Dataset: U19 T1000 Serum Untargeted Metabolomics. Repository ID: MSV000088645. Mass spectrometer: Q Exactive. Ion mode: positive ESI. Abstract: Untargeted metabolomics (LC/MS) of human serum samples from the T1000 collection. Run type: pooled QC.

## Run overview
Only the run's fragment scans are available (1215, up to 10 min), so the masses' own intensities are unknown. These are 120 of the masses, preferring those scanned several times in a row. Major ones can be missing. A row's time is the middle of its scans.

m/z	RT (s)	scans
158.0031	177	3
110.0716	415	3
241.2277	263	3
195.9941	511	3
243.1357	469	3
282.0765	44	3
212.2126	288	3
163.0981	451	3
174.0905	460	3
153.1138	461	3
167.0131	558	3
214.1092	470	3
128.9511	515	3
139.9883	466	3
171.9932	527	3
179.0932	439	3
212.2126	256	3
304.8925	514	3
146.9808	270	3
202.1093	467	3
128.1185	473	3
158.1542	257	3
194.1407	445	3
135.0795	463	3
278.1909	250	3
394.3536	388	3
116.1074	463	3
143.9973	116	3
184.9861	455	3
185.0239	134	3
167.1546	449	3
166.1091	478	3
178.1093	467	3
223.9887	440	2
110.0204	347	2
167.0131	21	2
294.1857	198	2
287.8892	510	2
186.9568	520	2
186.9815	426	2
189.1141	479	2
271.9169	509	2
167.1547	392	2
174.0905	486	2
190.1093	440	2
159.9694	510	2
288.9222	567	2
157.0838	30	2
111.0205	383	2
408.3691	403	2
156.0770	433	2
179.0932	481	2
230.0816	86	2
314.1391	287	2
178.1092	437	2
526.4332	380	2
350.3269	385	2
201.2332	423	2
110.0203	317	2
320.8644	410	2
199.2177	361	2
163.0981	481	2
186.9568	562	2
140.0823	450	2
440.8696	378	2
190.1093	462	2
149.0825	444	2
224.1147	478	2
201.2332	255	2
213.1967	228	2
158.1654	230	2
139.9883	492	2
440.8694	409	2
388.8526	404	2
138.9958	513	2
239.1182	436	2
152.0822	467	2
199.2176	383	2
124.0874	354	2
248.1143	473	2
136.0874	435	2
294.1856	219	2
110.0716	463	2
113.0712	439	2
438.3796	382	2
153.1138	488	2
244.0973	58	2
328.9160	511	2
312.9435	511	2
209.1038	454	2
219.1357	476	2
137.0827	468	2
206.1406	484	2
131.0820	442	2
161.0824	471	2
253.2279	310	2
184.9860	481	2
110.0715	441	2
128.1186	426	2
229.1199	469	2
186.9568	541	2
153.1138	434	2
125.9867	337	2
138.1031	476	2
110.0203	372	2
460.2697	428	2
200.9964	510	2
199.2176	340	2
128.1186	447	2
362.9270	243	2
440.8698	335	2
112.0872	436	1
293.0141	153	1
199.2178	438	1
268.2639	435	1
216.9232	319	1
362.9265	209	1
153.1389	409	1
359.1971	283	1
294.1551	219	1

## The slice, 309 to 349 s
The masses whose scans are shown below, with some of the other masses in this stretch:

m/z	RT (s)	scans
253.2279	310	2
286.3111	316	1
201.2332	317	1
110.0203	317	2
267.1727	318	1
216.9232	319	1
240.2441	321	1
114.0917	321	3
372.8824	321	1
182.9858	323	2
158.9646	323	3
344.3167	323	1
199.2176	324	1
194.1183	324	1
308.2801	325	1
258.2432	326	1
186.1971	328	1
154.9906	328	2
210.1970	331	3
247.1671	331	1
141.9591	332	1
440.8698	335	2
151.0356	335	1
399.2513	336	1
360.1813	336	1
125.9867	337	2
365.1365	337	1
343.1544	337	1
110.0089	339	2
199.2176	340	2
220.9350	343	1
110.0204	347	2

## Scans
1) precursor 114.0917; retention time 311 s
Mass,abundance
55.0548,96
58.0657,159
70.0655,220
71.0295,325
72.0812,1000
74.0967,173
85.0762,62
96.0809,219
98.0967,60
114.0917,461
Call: C6H12NO+; most likely C6H11NO as [M+H]+. No structure assigned. (p = 0.88).
Chance of each structure for C6H11NO [M+H]+: 3-iminohexan-2-one, CCCC(=N)C(C)=O, p=0.08; 2-Acetylpyrrolidine, CC(=O)C1CCCN1, p=0.05; 5-iminohexan-2-one, CC(=N)CCC(C)=O, p=0.03; other, p=0.84
Peak formulas, by exact mass: 114.0917 = precursor; 96.0809 = C6H10N+ (loss of H2O); 72.0812 = C4H10N+ (loss of C2H2O); 70.0655 = C4H8N+ (loss of C2H4O); 58.0657 = C3H8N+ (loss of C3H4O); 55.0548 = C4H7+ (loss of C2H5NO)

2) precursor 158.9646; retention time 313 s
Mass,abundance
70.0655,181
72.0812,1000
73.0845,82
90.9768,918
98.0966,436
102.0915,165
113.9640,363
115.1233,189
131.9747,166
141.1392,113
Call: Reads as salt cluster ion. This scan alone may not settle the call. (p = 0.78)

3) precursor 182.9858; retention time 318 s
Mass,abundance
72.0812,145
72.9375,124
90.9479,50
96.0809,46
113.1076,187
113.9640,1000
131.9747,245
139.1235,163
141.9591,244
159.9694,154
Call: Reads as inorganic or metal-containing ion. (p = 0.80)

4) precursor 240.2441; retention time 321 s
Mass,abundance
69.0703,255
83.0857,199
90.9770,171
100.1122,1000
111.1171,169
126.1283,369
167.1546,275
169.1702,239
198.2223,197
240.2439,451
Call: C14H30N3+; most likely C14H29N3 as [M+H]+. No structure assigned. (p = 0.84).
Peak formulas, by exact mass: 240.2439 = precursor; 198.2223 = C13H28N+ (loss of CH2N2); 169.1702 = C10H21N2+ (loss of C4H9N); 167.1546 = C10H19N2+ (loss of C4H11N); 126.1283 = C8H16N+ (loss of C6H14N2); 111.1171 = C8H15+ (loss of C6H15N3); 100.1122 = C6H14N+ (loss of C8H16N2); 83.0857 = C6H11+ (loss of C8H19N3); 69.0703 = C5H9+ (loss of C9H21N3)

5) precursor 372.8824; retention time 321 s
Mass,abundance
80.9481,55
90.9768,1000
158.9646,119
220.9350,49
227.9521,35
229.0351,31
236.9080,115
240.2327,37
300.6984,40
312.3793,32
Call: Reads as inorganic or metal-containing ion. (p = 0.80)

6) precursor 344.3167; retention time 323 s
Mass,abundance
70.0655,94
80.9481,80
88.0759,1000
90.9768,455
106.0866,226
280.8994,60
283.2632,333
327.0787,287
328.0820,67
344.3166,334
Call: Tentatively N,N-bis(2-hydroxyethyl)hexadecanamide, CCCCCCCCCCCCCCCC(=O)N(CCO)CCO or a related isomer (C20H41NO3, [M+H]+). (p = 0.55).
Peak formulas, by exact mass: 344.3166 = precursor; 283.2632 = C18H35O2+ (loss of C2H7NO); 106.0866 = C4H12NO2+; 88.0759 = C4H10NO+; 70.0655 = C4H8N+

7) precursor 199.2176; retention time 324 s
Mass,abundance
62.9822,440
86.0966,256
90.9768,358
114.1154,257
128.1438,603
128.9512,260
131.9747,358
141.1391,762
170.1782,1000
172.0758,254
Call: By mass alone: 141.1391 C8H17N2+, 128.1438 C8H18N+, 86.0966 C5H12N+. Formula candidates: C12H27N2+, score 0.26. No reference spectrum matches.

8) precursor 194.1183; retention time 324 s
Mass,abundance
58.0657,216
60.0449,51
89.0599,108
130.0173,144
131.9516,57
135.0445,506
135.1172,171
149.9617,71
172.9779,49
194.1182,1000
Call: Ion formula probably C11H16NO2+. (p = 0.62).
Chance of each structure: (3-carboxyphenyl)methyl-trimethylazanium, C[N+](C)(C)Cc1cccc(C(=O)O)c1 as [M]+, p=0.34; (4-carboxyphenyl)methyl-trimethylazanium, C[N+](C)(C)Cc1ccc(C(=O)O)cc1 as [M]+, p=0.12; 1,3-Benzodioxolylbutanamine, CCC(N)Cc1ccc2c(c1)OCO2 as [M+H]+, p=0.05; other, p=0.49
Peak formulas, by exact mass: 194.1182 = precursor; 135.1172 = C10H15+ (loss of CHNO2); 135.0445 = C8H7O2+ (loss of C3H9N); 60.0449 = C2H6NO+ (loss of C9H10O); 58.0657 = C3H8N+ (loss of C8H8O2)

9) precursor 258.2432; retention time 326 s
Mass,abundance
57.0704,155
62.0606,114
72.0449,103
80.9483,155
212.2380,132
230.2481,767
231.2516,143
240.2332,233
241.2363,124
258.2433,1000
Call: C15H32NO2+; most likely C15H31NO2 as [M+H]+. No structure assigned. (p = 0.90).
Chance of each structure for C15H31NO2 [M+H]+: CCCCCCCCCCCCN(C=O)CCO (in silico), p=0.20; other, p=0.80
Peak formulas, by exact mass: 258.2433 = precursor; 240.2332 = C15H30NO+ (loss of H2O); 230.2481 = C14H32NO+ (loss of CO); 212.2380 = C14H30N+ (loss of CH2O2); 72.0449 = C3H6NO+ (loss of C12H26O); 62.0606 = C2H8NO+ (loss of C13H24O); 57.0704 = C4H9+

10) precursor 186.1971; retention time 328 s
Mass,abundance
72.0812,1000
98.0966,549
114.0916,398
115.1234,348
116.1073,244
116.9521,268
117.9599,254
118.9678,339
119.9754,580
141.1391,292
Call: C10H24N3+; most likely C10H23N3 as [M+H]+. No structure assigned. (p = 0.83).
Peak formulas, by exact mass: 141.1391 = C8H17N2+ (loss of C2H7N); 115.1234 = C6H15N2+ (loss of C4H9N); 98.0966 = C6H12N+ (loss of C4H12N2); 72.0812 = C4H10N+ (loss of C6H14N2)

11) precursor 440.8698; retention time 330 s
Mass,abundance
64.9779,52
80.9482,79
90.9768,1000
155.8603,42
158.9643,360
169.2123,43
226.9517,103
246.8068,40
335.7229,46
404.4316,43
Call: Reads as inorganic or metal-containing ion. (p = 0.80)

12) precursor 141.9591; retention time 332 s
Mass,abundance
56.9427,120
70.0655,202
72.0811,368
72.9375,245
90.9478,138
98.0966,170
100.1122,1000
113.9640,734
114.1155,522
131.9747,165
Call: Precursor loses CO to 113.9640. No confident formula. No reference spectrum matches.

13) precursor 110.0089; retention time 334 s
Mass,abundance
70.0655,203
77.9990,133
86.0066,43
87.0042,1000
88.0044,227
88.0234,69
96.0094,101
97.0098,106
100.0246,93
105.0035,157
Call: Likely magnesium adduct ion: MgC3H4NO2+. (p = 0.94)

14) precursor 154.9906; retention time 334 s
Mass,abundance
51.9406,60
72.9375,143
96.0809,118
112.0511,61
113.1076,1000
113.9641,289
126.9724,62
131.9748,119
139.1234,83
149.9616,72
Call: Reads as inorganic or metal-containing ion. (p = 0.80)

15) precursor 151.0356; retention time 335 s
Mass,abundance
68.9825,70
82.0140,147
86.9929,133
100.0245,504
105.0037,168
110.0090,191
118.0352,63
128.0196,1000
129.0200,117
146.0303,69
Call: Likely magnesium adduct ion: MgC5H7N2O2+. (p = 0.79)

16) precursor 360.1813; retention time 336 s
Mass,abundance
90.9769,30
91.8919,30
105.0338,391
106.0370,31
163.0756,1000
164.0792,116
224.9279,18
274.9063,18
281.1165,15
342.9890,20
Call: Tentatively Di(propylene glycol) dibenzoate, CC(COCC(C)OC(=O)c1ccccc1)OC(=O)c1ccccc1 (C20H22O5, [M+NH4]+). (p = 0.55).
Chance of each structure for C20H22O5 [M+NH4]+: Di(propylene glycol) dibenzoate, CC(COCC(C)OC(=O)c1ccccc1)OC(=O)c1ccccc1, p=0.55; 2-(2-benzoyloxypropoxy)propyl benzoate, CC(COC(=O)c1ccccc1)OCC(C)OC(=O)c1ccccc1, p=0.14; 2-(1-benzoyloxypropan-2-yloxy)propyl benzoate, CC(COC(=O)c1ccccc1)OC(C)COC(=O)c1ccccc1, p=0.06; 3-(3-benzoyloxypropoxy)propyl benzoate, O=C(OCCCOCCCOC(=O)c1ccccc1)c1ccccc1, p=0.04; other, p=0.21
Peak formulas, by exact mass: 163.0756 = C10H11O2+ (loss of C10H15NO3); 105.0338 = C7H5O+

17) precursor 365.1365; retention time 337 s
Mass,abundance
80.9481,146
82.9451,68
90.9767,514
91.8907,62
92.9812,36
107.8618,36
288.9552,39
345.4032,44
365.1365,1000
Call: Comes out with scan 16, and the two masses fit one molecule, C20H22O5, as [M+NH4]+ there and [M+Na]+ here. The ion is then C20H22NaO5+.

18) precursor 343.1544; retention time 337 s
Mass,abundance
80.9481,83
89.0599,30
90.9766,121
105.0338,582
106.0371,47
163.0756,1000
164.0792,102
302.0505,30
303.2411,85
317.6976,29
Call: Appears at about the same time as scan 16, and together they fit one molecule, C20H22O5, as [M+NH4]+ there and [M+H]+ here. Likely Di(propylene glycol) dibenzoate, CC(COCC(C)OC(=O)c1ccccc1)OC(=O)c1ccccc1 or a close isomer (C20H22O5, [M+H]+). (p = 0.83). Likely class: Benzene and substituted derivatives. This scan alone may not settle the call.
Chance of each structure for C20H22O5 [M+H]+: Di(propylene glycol) dibenzoate, CC(COCC(C)OC(=O)c1ccccc1)OC(=O)c1ccccc1, p=0.26; 2-(2-benzoyloxypropoxy)propyl benzoate, CC(COC(=O)c1ccccc1)OCC(C)OC(=O)c1ccccc1, p=0.17; 3-(3-benzoyloxypropoxy)propyl benzoate, O=C(OCCCOCCCOC(=O)c1ccccc1)c1ccccc1, p=0.06; 2-(1-benzoyloxypropan-2-yloxy)propyl benzoate, CC(COC(=O)c1ccccc1)OC(C)COC(=O)c1ccccc1, p=0.03; other, p=0.48
Peak formulas, by exact mass: 163.0756 = C10H11O2+ (loss of C10H12O3); 105.0338 = C7H5O+

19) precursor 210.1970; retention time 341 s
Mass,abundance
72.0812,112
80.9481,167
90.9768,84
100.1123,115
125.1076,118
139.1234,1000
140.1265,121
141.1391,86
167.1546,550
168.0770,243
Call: Ion formula probably C12H24N3+. (p = 0.58).
Peak formulas, by exact mass: 167.1546 = C10H19N2+ (loss of C2H5N); 141.1391 = C8H17N2+ (loss of C4H7N); 139.1234 = C8H15N2+ (loss of C4H9N); 125.1076 = C7H13N2+ (loss of C5H11N); 100.1123 = C6H14N+ (loss of C6H10N2); 72.0812 = C4H10N+ (loss of C8H14N2)

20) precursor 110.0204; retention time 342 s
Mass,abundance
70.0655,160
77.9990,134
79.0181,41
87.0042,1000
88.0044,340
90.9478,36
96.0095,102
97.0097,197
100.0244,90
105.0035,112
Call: Reads as inorganic or metal-containing ion. (p = 0.91)

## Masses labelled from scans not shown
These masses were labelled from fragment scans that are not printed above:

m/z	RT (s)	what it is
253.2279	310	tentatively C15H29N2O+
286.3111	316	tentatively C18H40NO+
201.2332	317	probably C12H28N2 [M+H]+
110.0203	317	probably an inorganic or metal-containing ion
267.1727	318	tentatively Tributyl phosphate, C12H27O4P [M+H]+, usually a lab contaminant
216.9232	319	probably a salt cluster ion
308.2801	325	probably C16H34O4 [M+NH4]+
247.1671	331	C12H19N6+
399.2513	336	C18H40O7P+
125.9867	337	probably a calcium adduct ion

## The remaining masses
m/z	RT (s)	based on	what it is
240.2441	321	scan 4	probably C14H29N3 [M+H]+
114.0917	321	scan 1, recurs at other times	probably C6H11NO [M+H]+ (perhaps background, or a peak's tail)
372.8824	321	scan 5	probably an inorganic or metal-containing ion
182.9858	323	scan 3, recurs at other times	probably an inorganic or metal-containing ion (perhaps background, or a peak's tail)
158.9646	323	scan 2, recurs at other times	probably a salt cluster ion (perhaps background, or a peak's tail)
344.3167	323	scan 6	tentatively N,N-bis(2-hydroxyethyl)hexadecanamide or an isomer, C20H41NO3 [M+H]+, usually a lab contaminant
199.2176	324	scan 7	not assigned
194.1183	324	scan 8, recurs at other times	tentatively C11H16NO2+ (perhaps background, or a peak's tail)
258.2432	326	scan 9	probably C15H31NO2 [M+H]+
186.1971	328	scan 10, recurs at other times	probably C10H23N3 [M+H]+ (perhaps background, or a peak's tail)
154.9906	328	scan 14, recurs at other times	probably an inorganic or metal-containing ion (perhaps background, or a peak's tail)
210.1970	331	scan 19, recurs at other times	tentatively C12H24N3+ (perhaps background, or a peak's tail)
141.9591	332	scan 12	not assigned
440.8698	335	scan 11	probably an inorganic or metal-containing ion
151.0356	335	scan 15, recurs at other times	probably a magnesium adduct ion (perhaps background, or a peak's tail)
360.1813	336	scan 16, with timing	probably [M+NH4]+ of the molecule that gives 343.1544 (likely Di(propylene glycol) dibenzoate or an isomer), usually a lab contaminant
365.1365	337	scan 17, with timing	probably [M+Na]+ of the molecule that gives 343.1544 (likely Di(propylene glycol) dibenzoate or an isomer), usually a lab contaminant
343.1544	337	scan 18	likely Di(propylene glycol) dibenzoate or an isomer, C20H22O5 [M+H]+, usually a lab contaminant
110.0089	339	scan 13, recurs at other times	probably a magnesium adduct ion (perhaps background, or a peak's tail)
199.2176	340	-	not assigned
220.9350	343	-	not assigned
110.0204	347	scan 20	probably an inorganic or metal-containing ion

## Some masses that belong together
- At 337 s, 3 masses probably come from one molecule, likely Di(propylene glycol) dibenzoate or an isomer (C20H22O5), usually a lab contaminant: 343.1544 [M+H]+, 365.1365 [M+Na]+ and 360.1813 [M+NH4]+.